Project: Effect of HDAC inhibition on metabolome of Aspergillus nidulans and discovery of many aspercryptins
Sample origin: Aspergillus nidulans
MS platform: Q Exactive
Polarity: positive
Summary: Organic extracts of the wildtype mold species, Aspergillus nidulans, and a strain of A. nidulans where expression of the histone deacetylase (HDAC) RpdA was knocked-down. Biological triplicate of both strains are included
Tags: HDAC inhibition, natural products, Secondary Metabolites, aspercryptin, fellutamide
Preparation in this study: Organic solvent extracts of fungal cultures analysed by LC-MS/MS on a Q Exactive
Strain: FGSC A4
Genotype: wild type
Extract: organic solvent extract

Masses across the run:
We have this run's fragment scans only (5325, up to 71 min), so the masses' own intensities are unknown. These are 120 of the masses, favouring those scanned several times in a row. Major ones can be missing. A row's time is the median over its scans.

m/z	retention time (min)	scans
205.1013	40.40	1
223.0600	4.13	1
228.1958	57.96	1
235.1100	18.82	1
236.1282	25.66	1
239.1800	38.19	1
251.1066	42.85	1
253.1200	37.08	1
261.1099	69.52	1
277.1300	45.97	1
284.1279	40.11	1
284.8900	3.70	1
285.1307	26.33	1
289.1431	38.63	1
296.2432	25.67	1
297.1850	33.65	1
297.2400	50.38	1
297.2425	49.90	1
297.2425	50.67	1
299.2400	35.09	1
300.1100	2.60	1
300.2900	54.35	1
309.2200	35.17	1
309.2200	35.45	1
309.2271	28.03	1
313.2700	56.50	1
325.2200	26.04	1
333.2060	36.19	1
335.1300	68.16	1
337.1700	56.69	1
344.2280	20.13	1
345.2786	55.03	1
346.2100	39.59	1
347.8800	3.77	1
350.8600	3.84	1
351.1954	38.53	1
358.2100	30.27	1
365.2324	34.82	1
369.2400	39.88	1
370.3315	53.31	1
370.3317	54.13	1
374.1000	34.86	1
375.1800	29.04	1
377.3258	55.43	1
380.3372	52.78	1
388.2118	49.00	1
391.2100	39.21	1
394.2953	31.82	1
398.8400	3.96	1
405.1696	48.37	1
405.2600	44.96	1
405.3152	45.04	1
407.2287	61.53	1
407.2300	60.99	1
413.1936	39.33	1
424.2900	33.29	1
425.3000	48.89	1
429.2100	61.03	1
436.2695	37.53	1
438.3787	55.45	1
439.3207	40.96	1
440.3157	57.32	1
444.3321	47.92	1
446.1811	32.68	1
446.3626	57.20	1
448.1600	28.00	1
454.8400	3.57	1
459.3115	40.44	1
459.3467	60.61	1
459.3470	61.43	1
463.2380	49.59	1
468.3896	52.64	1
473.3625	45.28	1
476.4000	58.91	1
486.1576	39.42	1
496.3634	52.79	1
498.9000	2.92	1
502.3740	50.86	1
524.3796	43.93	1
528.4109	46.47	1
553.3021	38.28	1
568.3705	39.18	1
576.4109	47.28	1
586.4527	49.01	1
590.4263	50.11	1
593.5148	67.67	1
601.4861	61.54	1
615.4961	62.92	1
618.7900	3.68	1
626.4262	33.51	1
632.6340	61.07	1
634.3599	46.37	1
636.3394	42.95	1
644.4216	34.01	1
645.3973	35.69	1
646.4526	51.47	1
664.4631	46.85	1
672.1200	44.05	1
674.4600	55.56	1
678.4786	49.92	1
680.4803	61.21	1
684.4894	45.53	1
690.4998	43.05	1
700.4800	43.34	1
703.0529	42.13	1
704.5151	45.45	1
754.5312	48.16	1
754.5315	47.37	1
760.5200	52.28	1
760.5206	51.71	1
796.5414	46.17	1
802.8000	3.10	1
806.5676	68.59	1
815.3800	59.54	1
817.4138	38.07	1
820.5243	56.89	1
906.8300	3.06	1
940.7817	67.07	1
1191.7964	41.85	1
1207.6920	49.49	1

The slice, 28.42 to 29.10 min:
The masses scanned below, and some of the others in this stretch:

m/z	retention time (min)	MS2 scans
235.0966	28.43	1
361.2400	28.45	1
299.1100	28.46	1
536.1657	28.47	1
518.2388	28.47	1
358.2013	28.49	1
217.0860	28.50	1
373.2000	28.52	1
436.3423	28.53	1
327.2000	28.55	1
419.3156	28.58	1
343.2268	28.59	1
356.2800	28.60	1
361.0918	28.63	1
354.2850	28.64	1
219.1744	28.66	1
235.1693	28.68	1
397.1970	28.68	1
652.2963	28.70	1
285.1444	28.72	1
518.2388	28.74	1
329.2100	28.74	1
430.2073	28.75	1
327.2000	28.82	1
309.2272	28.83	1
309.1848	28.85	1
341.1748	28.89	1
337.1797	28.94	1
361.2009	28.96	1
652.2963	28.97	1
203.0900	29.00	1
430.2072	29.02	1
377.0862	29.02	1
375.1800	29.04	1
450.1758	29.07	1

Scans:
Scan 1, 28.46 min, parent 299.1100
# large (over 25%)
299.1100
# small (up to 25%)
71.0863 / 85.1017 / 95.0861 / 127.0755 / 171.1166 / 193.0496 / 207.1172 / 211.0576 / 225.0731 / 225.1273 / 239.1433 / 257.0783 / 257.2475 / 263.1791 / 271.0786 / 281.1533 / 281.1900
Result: The ion is C12H20NaO7+. A better scan would help confirm this.
Annotated peaks:
m/z 71.0863 C5H11+
m/z 85.1017 C6H13+
m/z 95.0861 C7H11+
m/z 127.0755 C7H11O2+
m/z 193.0496 C10H9O4+
m/z 211.0576 C8H12NaO5+
m/z 225.0731 C9H14NaO5+
m/z 271.0786 C10H16NaO7+
m/z 299.1100 C12H20NaO7+ precursor

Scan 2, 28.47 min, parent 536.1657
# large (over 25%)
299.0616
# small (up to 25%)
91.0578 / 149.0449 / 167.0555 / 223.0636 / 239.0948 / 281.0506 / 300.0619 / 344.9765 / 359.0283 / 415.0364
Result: Reads as siloxane background ion.

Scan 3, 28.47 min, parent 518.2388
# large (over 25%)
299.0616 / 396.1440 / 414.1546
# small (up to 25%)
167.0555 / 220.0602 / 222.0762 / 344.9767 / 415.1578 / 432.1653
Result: Ion C27H36NO9+, likely [M+H]+ of C27H35NO9; structure open.
Annotated peaks:
m/z 167.0555 C5H11O6+
m/z 220.0602 C11H10NO4+
m/z 222.0762 C11H12NO4+
m/z 396.1440 C19H24O9+•
m/z 414.1546 C22H24NO7+
m/z 432.1653 C22H26NO8+

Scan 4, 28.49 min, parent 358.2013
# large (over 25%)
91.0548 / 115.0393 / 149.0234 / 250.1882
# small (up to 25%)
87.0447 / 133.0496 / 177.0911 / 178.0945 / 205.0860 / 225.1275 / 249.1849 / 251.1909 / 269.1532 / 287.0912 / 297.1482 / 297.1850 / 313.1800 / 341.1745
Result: Ion C21H28NO4+, likely [M+NH4]+ of C21H24O4; structure open.
Annotated peaks:
m/z 87.0447 C4H7O2+
m/z 91.0548 C7H7+
m/z 115.0393 C5H7O3+
m/z 133.0496 C5H9O4+
m/z 149.0234 C8H5O3+
m/z 177.0911 C11H13O2+
m/z 205.0860 C12H13O3+
m/z 225.1275 C16H17O+
m/z 249.1849 C16H25O2+
m/z 297.1482 C19H21O3+
m/z 297.1850 C20H25O2+
m/z 313.1800 C20H25O3+
m/z 341.1745 C21H25O4+

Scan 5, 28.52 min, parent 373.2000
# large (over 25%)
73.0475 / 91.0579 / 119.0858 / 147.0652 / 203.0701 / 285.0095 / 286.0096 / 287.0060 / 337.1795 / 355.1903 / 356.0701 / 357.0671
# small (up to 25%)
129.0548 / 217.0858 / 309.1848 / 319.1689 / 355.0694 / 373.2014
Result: Precursor loses H2O to 355.1903, 2 H2O to 337.1795, 3 H2O to 319.1689, CH2O2 + H2O to 309.1848. Low-mass fragments fit 129.0548 C6H9O3+, 119.0858 C9H11+.

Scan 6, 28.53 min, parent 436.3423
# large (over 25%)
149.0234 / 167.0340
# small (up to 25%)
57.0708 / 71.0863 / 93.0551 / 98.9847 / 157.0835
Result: Ion C26H46NO4+, likely [M+NH4]+ of C26H42O4; structure open.
Chance of each structure for C26H42O4 [M+NH4]+:
Dinonyl phthalate, CCCCCCCCCOC(=O)c1ccccc1C(=O)OCCCCCCCCC (0.11)
Octyl decyl phthalate, CCCCCCCCCCOC(=O)c1ccccc1C(=O)OCCCCCCCC (0.05)
1-O-heptyl 2-O-undecyl benzene-1,2-dicarboxylate, CCCCCCCCCCCOC(=O)c1ccccc1C(=O)OCCCCCCC (0.04)
bis(2-ethylheptyl) benzene-1,2-dicarboxylate, CCCCCC(CC)COC(=O)c1ccccc1C(=O)OCC(CC)CCCCC (0.03)
not listed (0.77)
Annotated peaks:
m/z 57.0708 C4H9+
m/z 71.0863 C5H11+
m/z 93.0551 C3H9O3+
m/z 149.0234 C8H5O3+
m/z 167.0340 C8H7O4+

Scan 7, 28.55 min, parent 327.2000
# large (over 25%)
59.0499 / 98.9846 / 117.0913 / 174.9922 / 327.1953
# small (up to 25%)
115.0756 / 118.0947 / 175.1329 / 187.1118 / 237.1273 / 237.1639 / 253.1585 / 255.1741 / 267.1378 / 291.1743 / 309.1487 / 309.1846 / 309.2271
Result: Low-mass fragments fit 117.0913 C6H13O2+, 115.0756 C6H11O2+.

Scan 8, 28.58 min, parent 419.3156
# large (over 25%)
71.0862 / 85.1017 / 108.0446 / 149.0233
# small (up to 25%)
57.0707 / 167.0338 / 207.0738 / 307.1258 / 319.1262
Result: Ion C26H43O4+, likely [M+H]+ of C26H42O4; structure open.
Annotated peaks:
m/z 57.0707 C4H9+
m/z 71.0862 C5H11+
m/z 85.1017 C6H13+
m/z 149.0233 C8H5O3+
m/z 167.0338 C8H7O4+

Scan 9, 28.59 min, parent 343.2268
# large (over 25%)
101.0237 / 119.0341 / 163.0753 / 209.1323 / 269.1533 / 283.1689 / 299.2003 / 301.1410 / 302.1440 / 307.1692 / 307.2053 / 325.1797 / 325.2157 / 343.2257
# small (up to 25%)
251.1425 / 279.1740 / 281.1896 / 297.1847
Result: The ion is C22H31O3+.

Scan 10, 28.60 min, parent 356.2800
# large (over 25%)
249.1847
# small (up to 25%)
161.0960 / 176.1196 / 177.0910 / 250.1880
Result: Ion C20H38NO4+, likely [M+NH4]+ of C20H34O4; structure open. Much of the strong signal is not assigned to this ion.

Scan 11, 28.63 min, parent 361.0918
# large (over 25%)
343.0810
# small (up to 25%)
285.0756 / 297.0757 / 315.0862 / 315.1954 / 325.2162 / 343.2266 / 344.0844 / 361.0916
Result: Ion C18H17O8+, likely [M+H]+ of C18H16O8; structure open.
Chance of each structure for C18H16O8 [M+H]+:
versiconol, O=C1c2cc(O)cc(O)c2C(=O)c2c1cc(O)c(C(CO)CCO)c2O (0.13)
Cc1cc(O)c(C=O)c2c1COc1c(CO)c(O)c3c(c1O2)C(O)OC3 (0.08)
not listed (0.79)
Annotated peaks:
m/z 285.0756 C16H13O5+
m/z 297.0757 C17H13O5+
m/z 315.0862 C17H15O6+
m/z 343.0810 C18H15O7+
m/z 361.0916 C18H17O8+ precursor

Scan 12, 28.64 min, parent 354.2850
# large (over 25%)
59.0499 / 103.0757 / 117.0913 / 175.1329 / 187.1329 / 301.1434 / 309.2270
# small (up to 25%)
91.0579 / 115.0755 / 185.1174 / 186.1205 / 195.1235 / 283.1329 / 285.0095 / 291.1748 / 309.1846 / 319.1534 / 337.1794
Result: Ion C17H40NO6+, likely [M+NH4]+ of C17H36O6; structure open.
Annotated peaks:
m/z 59.0499 C3H7O+
m/z 103.0757 C5H11O2+
m/z 115.0755 C6H11O2+
m/z 117.0913 C6H13O2+
m/z 175.1329 C9H19O3+
m/z 185.1174 C10H17O3+
m/z 187.1329 C10H19O3+
m/z 195.1235 C8H19O5+
m/z 309.2270 C15H33O6+

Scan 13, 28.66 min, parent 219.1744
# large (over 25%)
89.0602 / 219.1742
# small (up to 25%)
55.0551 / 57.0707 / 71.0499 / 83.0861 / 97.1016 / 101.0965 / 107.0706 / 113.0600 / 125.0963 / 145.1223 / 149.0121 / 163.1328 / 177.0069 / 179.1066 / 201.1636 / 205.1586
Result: Best ion formula, uncertain: C15H23O+.

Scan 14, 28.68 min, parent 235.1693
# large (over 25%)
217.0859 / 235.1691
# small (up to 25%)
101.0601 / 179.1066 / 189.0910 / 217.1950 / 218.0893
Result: Best ion formula, uncertain: C15H23O2+. Much of the strong signal is not assigned to this ion.

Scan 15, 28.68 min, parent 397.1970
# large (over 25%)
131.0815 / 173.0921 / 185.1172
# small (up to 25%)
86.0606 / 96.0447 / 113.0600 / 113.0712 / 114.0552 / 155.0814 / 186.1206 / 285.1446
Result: Candidate ion formulas, none certain: C19H29N2O7+, score 0.61. Assuming C19H29N2O7+: assigned product ions: 285.1446 C13H21N2O5+, 185.1172 C10H17O3+, 173.0921 C7H13N2O3+, 155.0814 C7H11N2O2+, 131.0815 C5H11N2O2+, 114.0552 C5H8NO2+, 113.0712 C5H9N2O+, 113.0600 C6H9O2+, 96.0447 C5H6NO+, 86.0606 C4H8NO+.

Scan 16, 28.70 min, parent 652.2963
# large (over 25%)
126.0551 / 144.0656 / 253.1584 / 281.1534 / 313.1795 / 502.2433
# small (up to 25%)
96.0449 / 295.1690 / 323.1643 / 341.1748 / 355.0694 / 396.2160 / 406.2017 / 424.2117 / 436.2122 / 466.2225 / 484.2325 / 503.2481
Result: Best ion formula, uncertain: C32H46NO13+.
Annotated peaks:
m/z 96.0449 C5H6NO+
m/z 126.0551 C6H8NO2+
m/z 144.0656 C6H10NO3+
m/z 281.1534 C19H21O2+
m/z 295.1690 C20H23O2+
m/z 313.1795 C20H25O3+
m/z 323.1643 C21H23O3+
m/z 341.1748 C21H25O4+
m/z 424.2117 C25H30NO5+
m/z 466.2225 C24H34O9+•
m/z 502.2433 C27H36NO8+

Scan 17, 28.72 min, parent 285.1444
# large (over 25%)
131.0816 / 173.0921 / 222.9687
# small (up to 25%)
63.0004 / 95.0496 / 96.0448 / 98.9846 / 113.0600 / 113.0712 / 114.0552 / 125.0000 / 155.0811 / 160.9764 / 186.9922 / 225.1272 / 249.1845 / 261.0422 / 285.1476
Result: Best ion formula, uncertain: C13H21N2O5+.
Chance of each structure for C13H22N2O6 [M+H-H2O]+:
CC(=O)NC(CCCN(O)C(=O)C=C(C)CCO)C(=O)O (0.13)
not listed (0.87)
Annotated peaks:
m/z 95.0496 C6H7O+
m/z 96.0448 C5H6NO+
m/z 113.0600 C6H9O2+
m/z 113.0712 C5H9N2O+
m/z 114.0552 C5H8NO2+
m/z 131.0816 C5H11N2O2+
m/z 155.0811 C7H11N2O2+
m/z 173.0921 C7H13N2O3+
m/z 285.1476 C13H21N2O5+ precursor

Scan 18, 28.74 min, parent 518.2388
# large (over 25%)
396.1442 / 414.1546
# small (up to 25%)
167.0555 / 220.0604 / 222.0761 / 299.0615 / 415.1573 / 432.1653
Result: Ion C27H36NO9+, likely [M+H]+ of C27H35NO9; structure open.
Annotated peaks:
m/z 167.0555 C5H11O6+
m/z 220.0604 C11H10NO4+
m/z 222.0761 C11H12NO4+
m/z 414.1546 C22H24NO7+
m/z 432.1653 C22H26NO8+

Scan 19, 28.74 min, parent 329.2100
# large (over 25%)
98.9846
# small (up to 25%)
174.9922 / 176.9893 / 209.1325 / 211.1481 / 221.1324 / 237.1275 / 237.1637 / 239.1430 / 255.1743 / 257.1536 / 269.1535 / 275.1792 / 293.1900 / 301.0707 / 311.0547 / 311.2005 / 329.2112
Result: The ion is C21H29O3+.

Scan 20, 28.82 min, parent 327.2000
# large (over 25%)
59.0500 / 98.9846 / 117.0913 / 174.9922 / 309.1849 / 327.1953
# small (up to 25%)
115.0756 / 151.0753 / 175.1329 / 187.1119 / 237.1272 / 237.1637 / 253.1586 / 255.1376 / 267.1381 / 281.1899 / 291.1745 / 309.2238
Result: Low-mass fragments fit 117.0913 C6H13O2+, 115.0756 C6H11O2+.

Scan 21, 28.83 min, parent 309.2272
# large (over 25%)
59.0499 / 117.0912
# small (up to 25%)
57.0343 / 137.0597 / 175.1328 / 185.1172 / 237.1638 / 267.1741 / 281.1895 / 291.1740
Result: Ion C15H33O6+, likely [M+H]+ of C15H32O6; structure open.
Annotated peaks:
m/z 57.0343 C3H5O+
m/z 59.0499 C3H7O+
m/z 117.0912 C6H13O2+
m/z 137.0597 C8H9O2+
m/z 175.1328 C9H19O3+

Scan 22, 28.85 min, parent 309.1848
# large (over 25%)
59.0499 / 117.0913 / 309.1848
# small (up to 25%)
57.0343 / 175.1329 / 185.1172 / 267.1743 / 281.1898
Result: Best ion formula, uncertain: C21H25O2+.
Annotated peaks:
m/z 57.0343 C3H5O+
m/z 59.0499 C3H7O+
m/z 117.0913 C6H13O2+
m/z 267.1743 C19H23O+
m/z 281.1898 C20H25O+
m/z 309.1848 C21H25O2+ precursor

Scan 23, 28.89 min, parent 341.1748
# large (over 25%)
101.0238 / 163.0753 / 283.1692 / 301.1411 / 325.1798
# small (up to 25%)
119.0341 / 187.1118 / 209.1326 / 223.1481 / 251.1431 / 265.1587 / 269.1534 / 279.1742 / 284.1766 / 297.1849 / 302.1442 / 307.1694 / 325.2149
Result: The ion is C21H25O4+.
Chance of each structure for C21H24O4 [M+H]+:
Bisphenol A diglycidyl ether, CC(C)(c1ccc(OCC2CO2)cc1)c1ccc(OCC2CO2)cc1 (0.44)
not listed (0.56)
Annotated peaks:
m/z 101.0238 C4H5O3+
m/z 119.0341 C4H7O4+
m/z 163.0753 C10H11O2+
m/z 187.1118 C13H15O+
m/z 209.1326 C16H17+
m/z 223.1481 C17H19+
m/z 251.1431 C18H19O+
m/z 265.1587 C19H21O+
m/z 269.1534 C18H21O2+
m/z 279.1742 C20H23O+
m/z 283.1692 C19H23O2+
m/z 297.1849 C20H25O2+

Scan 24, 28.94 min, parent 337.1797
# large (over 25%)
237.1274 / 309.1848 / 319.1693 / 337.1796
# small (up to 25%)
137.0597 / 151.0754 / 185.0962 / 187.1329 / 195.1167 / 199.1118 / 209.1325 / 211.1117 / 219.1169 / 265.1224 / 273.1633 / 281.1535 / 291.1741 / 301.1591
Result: The ion is C22H25O3+.
Annotated peaks:
m/z 137.0597 C8H9O2+
m/z 151.0754 C9H11O2+
m/z 185.0962 C13H13O+
m/z 187.1329 C10H19O3+
m/z 195.1167 C15H15+
m/z 199.1118 C14H15O+
m/z 209.1325 C16H17+
m/z 211.1117 C15H15O+
m/z 219.1169 C17H15+
m/z 237.1274 C17H17O+
m/z 265.1224 C18H17O2+
m/z 281.1535 C19H21O2+
m/z 291.1741 C21H23O+
m/z 301.1591 C22H21O+
m/z 309.1848 C21H25O2+
m/z 319.1693 C22H23O2+
m/z 337.1796 C22H25O3+ precursor

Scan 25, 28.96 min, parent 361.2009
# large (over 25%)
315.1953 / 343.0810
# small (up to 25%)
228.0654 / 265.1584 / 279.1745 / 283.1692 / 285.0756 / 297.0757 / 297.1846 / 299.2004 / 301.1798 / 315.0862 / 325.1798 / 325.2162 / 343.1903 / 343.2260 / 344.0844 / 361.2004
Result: Ion C21H29O5+, likely [M+H]+ of C21H28O5; structure open. Much of the strong signal is not assigned to this ion.

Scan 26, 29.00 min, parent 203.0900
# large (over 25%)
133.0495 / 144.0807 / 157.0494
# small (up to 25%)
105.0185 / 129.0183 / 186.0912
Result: Precursor loses C2H6O to 157.0494. Low-mass fragments fit 105.0185 C3H5O4+.

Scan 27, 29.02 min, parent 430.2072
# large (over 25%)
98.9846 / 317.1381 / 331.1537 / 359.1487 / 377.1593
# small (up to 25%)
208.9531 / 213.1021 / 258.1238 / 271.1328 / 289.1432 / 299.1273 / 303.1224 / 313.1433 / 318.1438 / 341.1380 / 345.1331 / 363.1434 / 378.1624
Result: Ion C20H32NO9+, likely [M+NH4]+ of C20H28O9; structure open.
Annotated peaks:
m/z 271.1328 C17H19O3+
m/z 289.1432 C17H21O4+
m/z 313.1433 C19H21O4+
m/z 317.1381 C18H21O5+
m/z 331.1537 C19H23O5+
m/z 341.1380 C20H21O5+
m/z 345.1331 C19H21O6+
m/z 359.1487 C20H23O6+
m/z 377.1593 C20H25O7+

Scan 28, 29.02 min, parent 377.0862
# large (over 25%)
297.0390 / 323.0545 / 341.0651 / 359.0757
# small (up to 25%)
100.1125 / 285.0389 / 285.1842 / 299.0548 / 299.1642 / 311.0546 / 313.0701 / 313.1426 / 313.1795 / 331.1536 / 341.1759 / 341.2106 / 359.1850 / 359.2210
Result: Ion C18H17O9+, likely [M+H]+ of C18H16O9; structure open.

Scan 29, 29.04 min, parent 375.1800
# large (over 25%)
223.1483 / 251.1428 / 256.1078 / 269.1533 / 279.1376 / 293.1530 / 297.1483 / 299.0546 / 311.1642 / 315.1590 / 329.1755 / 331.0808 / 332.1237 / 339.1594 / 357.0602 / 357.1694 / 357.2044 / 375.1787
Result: Ion C21H27O6+, likely [M+H]+ of C21H26O6; structure open.

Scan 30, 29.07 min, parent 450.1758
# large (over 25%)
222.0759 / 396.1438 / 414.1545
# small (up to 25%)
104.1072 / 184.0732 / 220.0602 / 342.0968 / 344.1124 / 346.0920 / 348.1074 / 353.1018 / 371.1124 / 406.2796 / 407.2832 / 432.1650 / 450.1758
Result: Ion C22H28NO9+, likely [M+H]+ of C22H27NO9; structure open.
Annotated peaks:
m/z 104.1072 C5H14NO+
m/z 220.0602 C11H10NO4+
m/z 222.0759 C11H12NO4+
m/z 342.0968 C15H18O9+•
m/z 344.1124 C15H20O9+•
m/z 346.0920 C17H16NO7+
m/z 353.1018 C20H17O6+
m/z 371.1124 C20H19O7+
m/z 396.1438 C22H22NO6+
m/z 414.1545 C22H24NO7+
m/z 432.1650 C22H26NO8+
m/z 450.1758 C22H28NO9+ precursor

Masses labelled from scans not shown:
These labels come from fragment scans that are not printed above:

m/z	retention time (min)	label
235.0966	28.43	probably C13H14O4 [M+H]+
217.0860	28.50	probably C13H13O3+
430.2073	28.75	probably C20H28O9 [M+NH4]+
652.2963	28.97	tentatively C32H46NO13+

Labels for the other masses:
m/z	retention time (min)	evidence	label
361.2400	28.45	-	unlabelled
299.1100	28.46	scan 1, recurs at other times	probably C12H20NaO7+ (perhaps background, or a peak's tail)
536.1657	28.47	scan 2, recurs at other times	probably a siloxane background ion (perhaps background, or a peak's tail)
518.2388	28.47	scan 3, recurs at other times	probably C27H35NO9 [M+H]+ (perhaps background, or a peak's tail)
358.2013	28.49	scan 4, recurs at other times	probably C21H24O4 [M+NH4]+ (perhaps background, or a peak's tail)
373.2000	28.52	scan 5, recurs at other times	unlabelled (perhaps background, or a peak's tail)
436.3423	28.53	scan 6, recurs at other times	probably C26H42O4 [M+NH4]+ (perhaps background, or a peak's tail)
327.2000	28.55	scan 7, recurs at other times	unlabelled (perhaps background, or a peak's tail)
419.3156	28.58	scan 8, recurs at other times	probably C26H42O4 [M+H]+ (perhaps background, or a peak's tail)
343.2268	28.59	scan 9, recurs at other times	probably C22H31O3+ (perhaps background, or a peak's tail)
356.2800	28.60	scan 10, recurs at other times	probably C20H34O4 [M+NH4]+ (the spectrum may be mixed) (perhaps background, or a peak's tail)
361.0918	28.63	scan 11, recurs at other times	probably C18H16O8 [M+H]+ (perhaps background, or a peak's tail)
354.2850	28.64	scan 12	probably C17H36O6 [M+NH4]+
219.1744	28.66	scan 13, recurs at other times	tentatively C15H23O+ (perhaps background, or a peak's tail)
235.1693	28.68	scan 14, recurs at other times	tentatively C15H23O2+ (the spectrum may be mixed) (perhaps background, or a peak's tail)
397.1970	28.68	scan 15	unlabelled
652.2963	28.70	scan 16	tentatively C32H46NO13+
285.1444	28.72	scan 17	tentatively C13H21N2O5+
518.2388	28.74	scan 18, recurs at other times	probably C27H35NO9 [M+H]+ (perhaps background, or a peak's tail)
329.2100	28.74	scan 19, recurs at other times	probably C21H29O3+ (perhaps background, or a peak's tail)
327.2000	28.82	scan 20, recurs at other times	unlabelled (perhaps background, or a peak's tail)
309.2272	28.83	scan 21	probably C15H32O6 [M+H]+
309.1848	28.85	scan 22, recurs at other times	tentatively C21H25O2+ (perhaps background, or a peak's tail)
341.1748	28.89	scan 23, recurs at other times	C21H25O4+ (perhaps background, or a peak's tail)
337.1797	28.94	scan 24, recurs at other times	C22H25O3+ (perhaps background, or a peak's tail)
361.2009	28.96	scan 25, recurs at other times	probably C21H28O5 [M+H]+ (the spectrum may be mixed) (perhaps background, or a peak's tail)
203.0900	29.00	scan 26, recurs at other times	unlabelled (perhaps background, or a peak's tail)
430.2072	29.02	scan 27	probably C20H28O9 [M+NH4]+
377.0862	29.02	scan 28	probably C18H16O9 [M+H]+
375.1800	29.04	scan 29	probably C21H26O6 [M+H]+
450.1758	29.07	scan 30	probably C22H27NO9 [M+H]+